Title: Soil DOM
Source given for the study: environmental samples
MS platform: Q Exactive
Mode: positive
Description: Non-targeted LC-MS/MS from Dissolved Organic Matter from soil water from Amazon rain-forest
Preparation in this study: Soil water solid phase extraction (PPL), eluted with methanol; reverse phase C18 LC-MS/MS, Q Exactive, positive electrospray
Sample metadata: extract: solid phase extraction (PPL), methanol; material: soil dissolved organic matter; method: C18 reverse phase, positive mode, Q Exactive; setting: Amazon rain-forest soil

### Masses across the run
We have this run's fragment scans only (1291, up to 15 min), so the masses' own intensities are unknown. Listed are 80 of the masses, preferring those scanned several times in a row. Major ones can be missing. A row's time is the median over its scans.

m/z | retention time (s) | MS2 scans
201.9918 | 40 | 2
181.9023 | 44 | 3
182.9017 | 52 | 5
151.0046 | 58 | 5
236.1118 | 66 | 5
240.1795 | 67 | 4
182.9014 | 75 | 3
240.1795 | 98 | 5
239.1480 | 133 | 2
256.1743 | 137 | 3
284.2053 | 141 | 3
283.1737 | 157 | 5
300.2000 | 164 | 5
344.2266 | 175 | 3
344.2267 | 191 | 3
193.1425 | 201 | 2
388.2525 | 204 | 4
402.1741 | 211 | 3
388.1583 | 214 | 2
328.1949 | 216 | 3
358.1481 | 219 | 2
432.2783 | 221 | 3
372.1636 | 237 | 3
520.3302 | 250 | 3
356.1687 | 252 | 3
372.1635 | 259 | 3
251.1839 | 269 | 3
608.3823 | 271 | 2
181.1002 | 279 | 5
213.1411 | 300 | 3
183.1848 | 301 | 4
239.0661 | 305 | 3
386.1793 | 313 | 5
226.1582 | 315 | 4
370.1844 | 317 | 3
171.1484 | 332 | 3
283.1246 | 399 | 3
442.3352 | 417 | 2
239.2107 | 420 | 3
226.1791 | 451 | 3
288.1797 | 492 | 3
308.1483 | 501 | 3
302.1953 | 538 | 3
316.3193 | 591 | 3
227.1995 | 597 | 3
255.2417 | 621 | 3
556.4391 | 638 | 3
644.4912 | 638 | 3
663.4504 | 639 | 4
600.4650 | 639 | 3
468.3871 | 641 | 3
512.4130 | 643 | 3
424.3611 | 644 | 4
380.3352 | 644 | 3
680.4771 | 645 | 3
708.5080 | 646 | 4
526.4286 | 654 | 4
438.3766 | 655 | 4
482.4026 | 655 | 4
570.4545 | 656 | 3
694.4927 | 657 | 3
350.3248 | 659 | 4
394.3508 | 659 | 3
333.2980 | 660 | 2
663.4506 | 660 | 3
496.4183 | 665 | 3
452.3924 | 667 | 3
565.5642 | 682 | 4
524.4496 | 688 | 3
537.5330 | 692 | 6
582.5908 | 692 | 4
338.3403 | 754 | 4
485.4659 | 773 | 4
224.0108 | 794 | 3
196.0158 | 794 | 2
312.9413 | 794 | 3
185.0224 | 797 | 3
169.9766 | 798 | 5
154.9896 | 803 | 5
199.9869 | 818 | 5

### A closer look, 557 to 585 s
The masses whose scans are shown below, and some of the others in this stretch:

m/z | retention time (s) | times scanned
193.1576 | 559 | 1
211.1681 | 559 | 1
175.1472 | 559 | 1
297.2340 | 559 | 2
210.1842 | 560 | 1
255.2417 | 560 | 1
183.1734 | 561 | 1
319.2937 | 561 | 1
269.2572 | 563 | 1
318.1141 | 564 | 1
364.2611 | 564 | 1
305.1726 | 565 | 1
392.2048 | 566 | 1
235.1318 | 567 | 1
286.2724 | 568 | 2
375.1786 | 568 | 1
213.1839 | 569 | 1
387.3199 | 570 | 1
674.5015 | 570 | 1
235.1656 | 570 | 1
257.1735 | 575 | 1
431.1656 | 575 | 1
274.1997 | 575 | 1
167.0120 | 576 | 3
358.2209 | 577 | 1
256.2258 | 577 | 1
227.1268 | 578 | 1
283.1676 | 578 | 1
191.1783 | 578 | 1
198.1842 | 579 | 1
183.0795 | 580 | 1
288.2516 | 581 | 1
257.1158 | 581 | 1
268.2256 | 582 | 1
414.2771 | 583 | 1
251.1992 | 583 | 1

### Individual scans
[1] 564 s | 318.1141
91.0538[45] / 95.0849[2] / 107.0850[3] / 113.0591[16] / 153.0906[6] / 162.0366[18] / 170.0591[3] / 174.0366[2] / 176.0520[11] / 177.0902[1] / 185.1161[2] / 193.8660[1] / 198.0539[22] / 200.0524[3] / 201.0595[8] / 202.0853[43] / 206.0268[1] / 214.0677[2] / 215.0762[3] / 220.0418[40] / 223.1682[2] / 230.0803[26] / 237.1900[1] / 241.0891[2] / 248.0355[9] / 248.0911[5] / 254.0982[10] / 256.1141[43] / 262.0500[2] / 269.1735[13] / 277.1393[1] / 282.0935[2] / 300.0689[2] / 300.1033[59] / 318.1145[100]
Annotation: Tentative composition C17H20NO3S+. Estimated probability 0.60.
Peak formulas, by exact mass:
- 318.1145 C17H20NO3S+ precursor
- 300.1033 C17H18NO2S+
- 256.1141 C16H18NS+
- 254.0982 C16H16NS+
- 230.0803 C13H12NO3+
- 220.0418 C11H10NO2S+
- 202.0853 C12H12NO2+
- 201.0595 C12H11NS+•
- 200.0524 C12H10NS+
- 198.0539 C12H8NO2+
- 176.0520 C10H10NS+
- 174.0366 C10H8NS+
- 170.0591 C11H8NO+
- 162.0366 C9H8NS+
- 153.0906 C9H13O2+
- 113.0591 C6H9O2+
- 107.0850 C8H11+
- 91.0538 C7H7+

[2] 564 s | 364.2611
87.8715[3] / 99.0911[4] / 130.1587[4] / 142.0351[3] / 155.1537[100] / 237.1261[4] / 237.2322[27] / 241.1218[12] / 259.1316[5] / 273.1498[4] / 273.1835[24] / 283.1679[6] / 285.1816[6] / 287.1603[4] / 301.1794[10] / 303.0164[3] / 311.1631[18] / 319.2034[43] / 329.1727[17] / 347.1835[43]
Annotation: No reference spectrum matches. No formula scored well. Mass differences fit C2H7N to 319.2034. By mass alone: 155.1537 C9H19N2+.

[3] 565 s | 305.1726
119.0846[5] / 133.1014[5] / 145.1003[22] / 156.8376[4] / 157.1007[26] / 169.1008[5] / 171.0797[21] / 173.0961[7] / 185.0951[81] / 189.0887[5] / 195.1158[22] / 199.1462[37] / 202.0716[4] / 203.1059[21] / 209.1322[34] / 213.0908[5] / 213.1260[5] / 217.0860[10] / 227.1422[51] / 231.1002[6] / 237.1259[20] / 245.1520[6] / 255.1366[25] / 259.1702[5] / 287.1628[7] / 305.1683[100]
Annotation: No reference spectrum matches. No formula scored well. By mass alone: 169.1008 C13H13+, 157.1007 C12H13+, 145.1003 C11H13+, 119.0846 C9H11+.

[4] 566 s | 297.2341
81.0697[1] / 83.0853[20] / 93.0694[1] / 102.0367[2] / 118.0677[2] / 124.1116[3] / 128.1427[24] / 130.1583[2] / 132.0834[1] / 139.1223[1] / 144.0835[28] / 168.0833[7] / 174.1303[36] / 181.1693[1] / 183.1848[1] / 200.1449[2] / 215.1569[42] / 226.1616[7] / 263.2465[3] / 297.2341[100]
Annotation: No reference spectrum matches. Tentative formulas, best first: C17H33N2S+, score 0.46. By mass alone: 128.1427 C8H18N+, 124.1116 C8H14N+, 83.0853 C6H11+.

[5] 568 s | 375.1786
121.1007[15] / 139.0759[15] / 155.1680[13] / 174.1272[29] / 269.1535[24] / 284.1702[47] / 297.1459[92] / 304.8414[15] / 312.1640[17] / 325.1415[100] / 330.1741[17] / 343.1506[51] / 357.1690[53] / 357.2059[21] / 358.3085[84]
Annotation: Likely formula C21H26O6 ([M+H]+, ion C21H27O6+).

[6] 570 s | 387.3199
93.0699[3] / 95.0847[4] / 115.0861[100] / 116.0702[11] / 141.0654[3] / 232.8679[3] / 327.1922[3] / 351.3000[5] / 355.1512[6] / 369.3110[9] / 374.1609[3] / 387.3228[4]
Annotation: Tentatively 3-hydroxyhexadecanoyl ornithine, CCCCCCCCCCCCCC(O)CC(=O)NC(CCCN)C(=O)O or a related isomer (C21H42N2O4, [M+H]+). Estimated probability 0.61.
Peak formulas, by exact mass:
- 387.3228 C21H43N2O4+ precursor
- 351.3000 C21H39N2O2+
- 116.0702 C5H10NO2+
- 115.0861 C5H11N2O+

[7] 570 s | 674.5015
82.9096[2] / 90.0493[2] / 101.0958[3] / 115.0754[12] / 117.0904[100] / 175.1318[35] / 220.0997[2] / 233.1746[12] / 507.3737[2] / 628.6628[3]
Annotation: [M+NH4]+ of C33H68O12, probably PPG (11), CC(O)COC(C)COC(C)COC(C)COC(C)COC(C)COC(C)COC(C)COC(C)COC(C)COC(C)CO. Estimated probability 0.70.
Structure candidates for C33H68O12 [M+NH4]+, most likely first:
- PPG (11), CC(O)COC(C)COC(C)COC(C)COC(C)COC(C)COC(C)COC(C)COC(C)COC(C)COC(C)CO (0.70)
- not listed (0.30)
Peak formulas, by exact mass:
- 233.1746 C12H25O4+
- 175.1318 C9H19O3+
- 117.0904 C6H13O2+
- 115.0754 C6H11O2+

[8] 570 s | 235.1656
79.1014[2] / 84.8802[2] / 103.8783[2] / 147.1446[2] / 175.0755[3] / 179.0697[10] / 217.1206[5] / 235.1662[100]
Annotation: Composition C13H24NaO2+; not identified further. Another ion of the same compound would help confirm this.

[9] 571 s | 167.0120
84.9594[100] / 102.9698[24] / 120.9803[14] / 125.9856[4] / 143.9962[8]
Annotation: Reads as inorganic or metal-containing ion. Estimated probability 0.80.

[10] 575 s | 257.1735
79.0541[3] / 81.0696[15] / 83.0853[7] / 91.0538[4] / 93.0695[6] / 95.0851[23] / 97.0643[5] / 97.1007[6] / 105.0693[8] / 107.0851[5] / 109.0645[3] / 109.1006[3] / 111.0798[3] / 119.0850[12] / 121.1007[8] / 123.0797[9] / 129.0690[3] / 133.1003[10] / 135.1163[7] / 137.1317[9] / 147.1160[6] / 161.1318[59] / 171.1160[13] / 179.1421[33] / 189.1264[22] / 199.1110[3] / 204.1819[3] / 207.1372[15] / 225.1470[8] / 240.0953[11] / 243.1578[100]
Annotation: A weak lead: FA 13:2;O2 methyl ester, C14H24O4, [M+H]+. Estimated probability 0.56.
Peak formulas, by exact mass:
- 243.1578 C13H23O4+
- 225.1470 C13H21O3+
- 207.1372 C13H19O2+
- 189.1264 C13H17O+
- 179.1421 C12H19O+
- 171.1160 C13H15+
- 161.1318 C12H17+
- 147.1160 C11H15+
- 137.1317 C10H17+
- 135.1163 C10H15+
- 133.1003 C10H13+
- 123.0797 C8H11O+
- 121.1007 C9H13+
- 119.0850 C9H11+
- 107.0851 C8H11+
- 105.0693 C8H9+
- 97.1007 C7H13+
- 97.0643 C6H9O+
- 95.0851 C7H11+
- 93.0695 C7H9+
- 91.0538 C7H7+
- 83.0853 C6H11+
- 81.0696 C6H9+

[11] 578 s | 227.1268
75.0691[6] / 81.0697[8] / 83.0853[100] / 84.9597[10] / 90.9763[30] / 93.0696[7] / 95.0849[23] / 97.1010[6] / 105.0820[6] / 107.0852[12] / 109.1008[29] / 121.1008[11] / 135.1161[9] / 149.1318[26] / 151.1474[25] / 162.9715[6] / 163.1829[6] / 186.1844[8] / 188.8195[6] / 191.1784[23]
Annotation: Tentatively 1,6-Bis(acryloyloxy)hexane, C=CC(=O)OCCCCCCOC(=O)C=C or a related isomer (C12H18O4, [M+H]+). Estimated probability 0.51.
Structure candidates for C12H18O4 [M+H]+, most likely first:
- 1,6-Bis(acryloyloxy)hexane, C=CC(=O)OCCCCCCOC(=O)C=C (0.44)
- (3-methyl-5-prop-2-enoyloxypentyl) prop-2-enoate, C=CC(=O)OCCC(C)CCOC(=O)C=C (0.08)
- 5-prop-2-enoyloxyhexyl prop-2-enoate, C=CC(=O)OCCCCC(C)OC(=O)C=C (0.04)
- 2-prop-2-enoyloxyhexyl prop-2-enoate, C=CC(=O)OCC(CCCC)OC(=O)C=C (0.04)
- not listed (0.40)
Peak formulas, by exact mass:
- 149.1318 C11H17+
- 135.1161 C10H15+
- 121.1008 C9H13+
- 109.1008 C8H13+
- 107.0852 C8H11+
- 97.1010 C7H13+
- 95.0849 C7H11+
- 93.0696 C7H9+
- 83.0853 C6H11+
- 81.0697 C6H9+

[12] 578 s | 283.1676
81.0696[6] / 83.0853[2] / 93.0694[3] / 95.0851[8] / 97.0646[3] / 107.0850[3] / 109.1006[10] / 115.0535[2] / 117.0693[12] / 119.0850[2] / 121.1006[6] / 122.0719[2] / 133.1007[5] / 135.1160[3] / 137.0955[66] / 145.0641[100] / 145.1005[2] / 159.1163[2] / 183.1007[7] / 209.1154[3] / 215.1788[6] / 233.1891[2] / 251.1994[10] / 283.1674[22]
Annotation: Likely formula C19H22O2 ([M+H]+, ion C19H23O2+). Estimated probability 0.88.
Peak formulas, by exact mass:
- 283.1674 C19H23O2+ precursor
- 145.0641 C10H9O+
- 137.0955 C9H13O+
- 133.1007 C10H13+
- 121.1006 C9H13+
- 117.0693 C9H9+
- 109.1006 C8H13+
- 95.0851 C7H11+
- 81.0696 C6H9+

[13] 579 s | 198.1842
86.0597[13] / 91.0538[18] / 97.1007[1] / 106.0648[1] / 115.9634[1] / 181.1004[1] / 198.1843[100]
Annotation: A weak lead: FA 11:1 amide of methylamine, C12H23NO, [M+H]+. Estimated probability 0.52.
Peak formulas, by exact mass:
- 198.1843 C12H24NO+ precursor
- 91.0538 C7H7+
- 86.0597 C4H8NO+

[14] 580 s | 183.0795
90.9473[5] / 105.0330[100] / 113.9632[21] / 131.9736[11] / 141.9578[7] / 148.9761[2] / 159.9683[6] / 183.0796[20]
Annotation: [M+H]+ of C13H10O, probably Benzophenone, O=C(c1ccccc1)c1ccccc1. Estimated probability 0.80.
Structure candidates for C13H10O [M+H]+, most likely first:
- Benzophenone, O=C(c1ccccc1)c1ccccc1 (0.80)
- not listed (0.20)
Peak formulas, by exact mass:
- 183.0796 C13H11O+ precursor
- 105.0330 C7H5O+ benzoyl

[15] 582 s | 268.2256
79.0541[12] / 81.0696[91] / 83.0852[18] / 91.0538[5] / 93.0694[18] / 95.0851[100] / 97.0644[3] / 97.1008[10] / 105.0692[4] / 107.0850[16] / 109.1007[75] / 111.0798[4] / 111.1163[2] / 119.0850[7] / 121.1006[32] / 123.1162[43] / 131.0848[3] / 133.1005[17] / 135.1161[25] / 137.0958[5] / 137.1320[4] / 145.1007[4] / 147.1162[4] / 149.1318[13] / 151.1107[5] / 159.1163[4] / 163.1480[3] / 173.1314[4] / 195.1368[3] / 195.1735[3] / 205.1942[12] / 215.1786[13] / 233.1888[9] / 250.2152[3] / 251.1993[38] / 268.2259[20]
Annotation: Composition C16H30NO2+; not identified further. Estimated probability 0.97.
Peak formulas, by exact mass:
- 268.2259 C16H30NO2+ precursor
- 251.1993 C16H27O2+
- 233.1888 C16H25O+
- 215.1786 C16H23+
- 205.1942 C15H25+
- 151.1107 C10H15O+
- 149.1318 C11H17+
- 147.1162 C11H15+
- 137.1320 C10H17+
- 137.0958 C9H13O+
- 135.1161 C10H15+
- 133.1005 C10H13+
- 123.1162 C9H15+
- 121.1006 C9H13+
- 119.0850 C9H11+
- 109.1007 C8H13+
- 107.0850 C8H11+
- 105.0692 C8H9+
- 97.1008 C7H13+
- 95.0851 C7H11+
- 93.0694 C7H9+
- 91.0538 C7H7+
- 83.0852 C6H11+
- 81.0696 C6H9+
- 79.0541 C6H7+

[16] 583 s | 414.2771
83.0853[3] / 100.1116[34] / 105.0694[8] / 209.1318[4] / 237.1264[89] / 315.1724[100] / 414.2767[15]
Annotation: Likely formula C29H35NO ([M+H]+, ion C29H36NO+). Estimated probability 0.98. Likely class: Benzene and substituted derivatives.
Peak formulas, by exact mass:
- 414.2767 C29H36NO+ precursor
- 315.1724 C23H23O+
- 237.1264 C17H17O+
- 209.1318 C16H17+
- 105.0694 C8H9+
- 100.1116 C6H14N+

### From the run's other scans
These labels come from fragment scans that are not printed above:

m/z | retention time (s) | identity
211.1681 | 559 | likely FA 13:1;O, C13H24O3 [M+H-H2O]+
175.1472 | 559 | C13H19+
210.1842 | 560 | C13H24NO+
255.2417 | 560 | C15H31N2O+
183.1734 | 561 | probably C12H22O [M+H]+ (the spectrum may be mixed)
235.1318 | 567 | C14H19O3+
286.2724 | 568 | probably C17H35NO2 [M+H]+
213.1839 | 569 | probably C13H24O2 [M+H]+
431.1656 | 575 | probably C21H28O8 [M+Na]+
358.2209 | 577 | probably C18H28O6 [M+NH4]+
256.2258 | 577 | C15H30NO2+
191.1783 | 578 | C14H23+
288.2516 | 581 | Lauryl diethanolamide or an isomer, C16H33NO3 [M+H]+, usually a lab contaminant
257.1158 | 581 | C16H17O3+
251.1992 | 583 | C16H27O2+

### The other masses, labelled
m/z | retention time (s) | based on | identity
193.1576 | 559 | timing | probably [M+H-2H2O]+ of the molecule that gives 211.1681 (likely FA 13:1;O)
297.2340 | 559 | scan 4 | unknown
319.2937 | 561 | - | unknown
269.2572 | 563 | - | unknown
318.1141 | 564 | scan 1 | tentatively C17H20NO3S+
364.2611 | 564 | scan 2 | unknown
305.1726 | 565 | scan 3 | unknown
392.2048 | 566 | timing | probably [M+NH4]+ of the molecule that gives 375.1786 (C21H26O6)
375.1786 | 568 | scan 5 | probably C21H26O6 [M+H]+
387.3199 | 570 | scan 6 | tentatively 3-hydroxyhexadecanoyl ornithine or an isomer, C21H42N2O4 [M+H]+
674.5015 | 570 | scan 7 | likely PPG (11), C33H68O12 [M+NH4]+, usually a lab contaminant
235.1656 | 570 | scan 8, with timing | probably [M+Na]+ of the molecule that gives 213.1839 (C13H24O2)
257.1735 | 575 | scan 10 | tentatively FA 13:2;O2 methyl ester, C14H24O4 [M+H]+
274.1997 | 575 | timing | probably [M+NH4]+ of the molecule that gives 257.1735 (tentatively FA 13:2;O2 methyl ester)
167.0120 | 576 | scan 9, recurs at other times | probably an inorganic or metal-containing ion (perhaps background, or a peak's tail)
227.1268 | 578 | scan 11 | tentatively 1,6-Bis(acryloyloxy)hexane or an isomer, C12H18O4 [M+H]+, usually a lab contaminant
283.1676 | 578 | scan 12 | probably C19H22O2 [M+H]+
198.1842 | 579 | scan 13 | tentatively FA 11:1 amide of methylamine, C12H23NO [M+H]+
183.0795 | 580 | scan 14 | likely Benzophenone, C13H10O [M+H]+, usually a lab contaminant
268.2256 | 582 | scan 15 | C16H30NO2+
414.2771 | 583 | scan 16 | probably C29H35NO [M+H]+

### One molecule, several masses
- At 559 s, 2 masses probably come from one molecule, likely FA 13:1;O (C13H24O3): 211.1681 [M+H-H2O]+ and 193.1576 [M+H-2H2O]+.
- At 568 s, 2 masses probably come from one molecule, C21H26O6: 375.1786 [M+H]+ and 392.2048 [M+NH4]+.
- At 569 s, 2 masses probably come from one molecule, C13H24O2: 213.1839 [M+H]+ and 235.1656 [M+Na]+.
- At 575 s, 2 masses probably come from one molecule, tentatively FA 13:2;O2 methyl ester (C14H24O4): 257.1735 [M+H]+ and 274.1997 [M+NH4]+.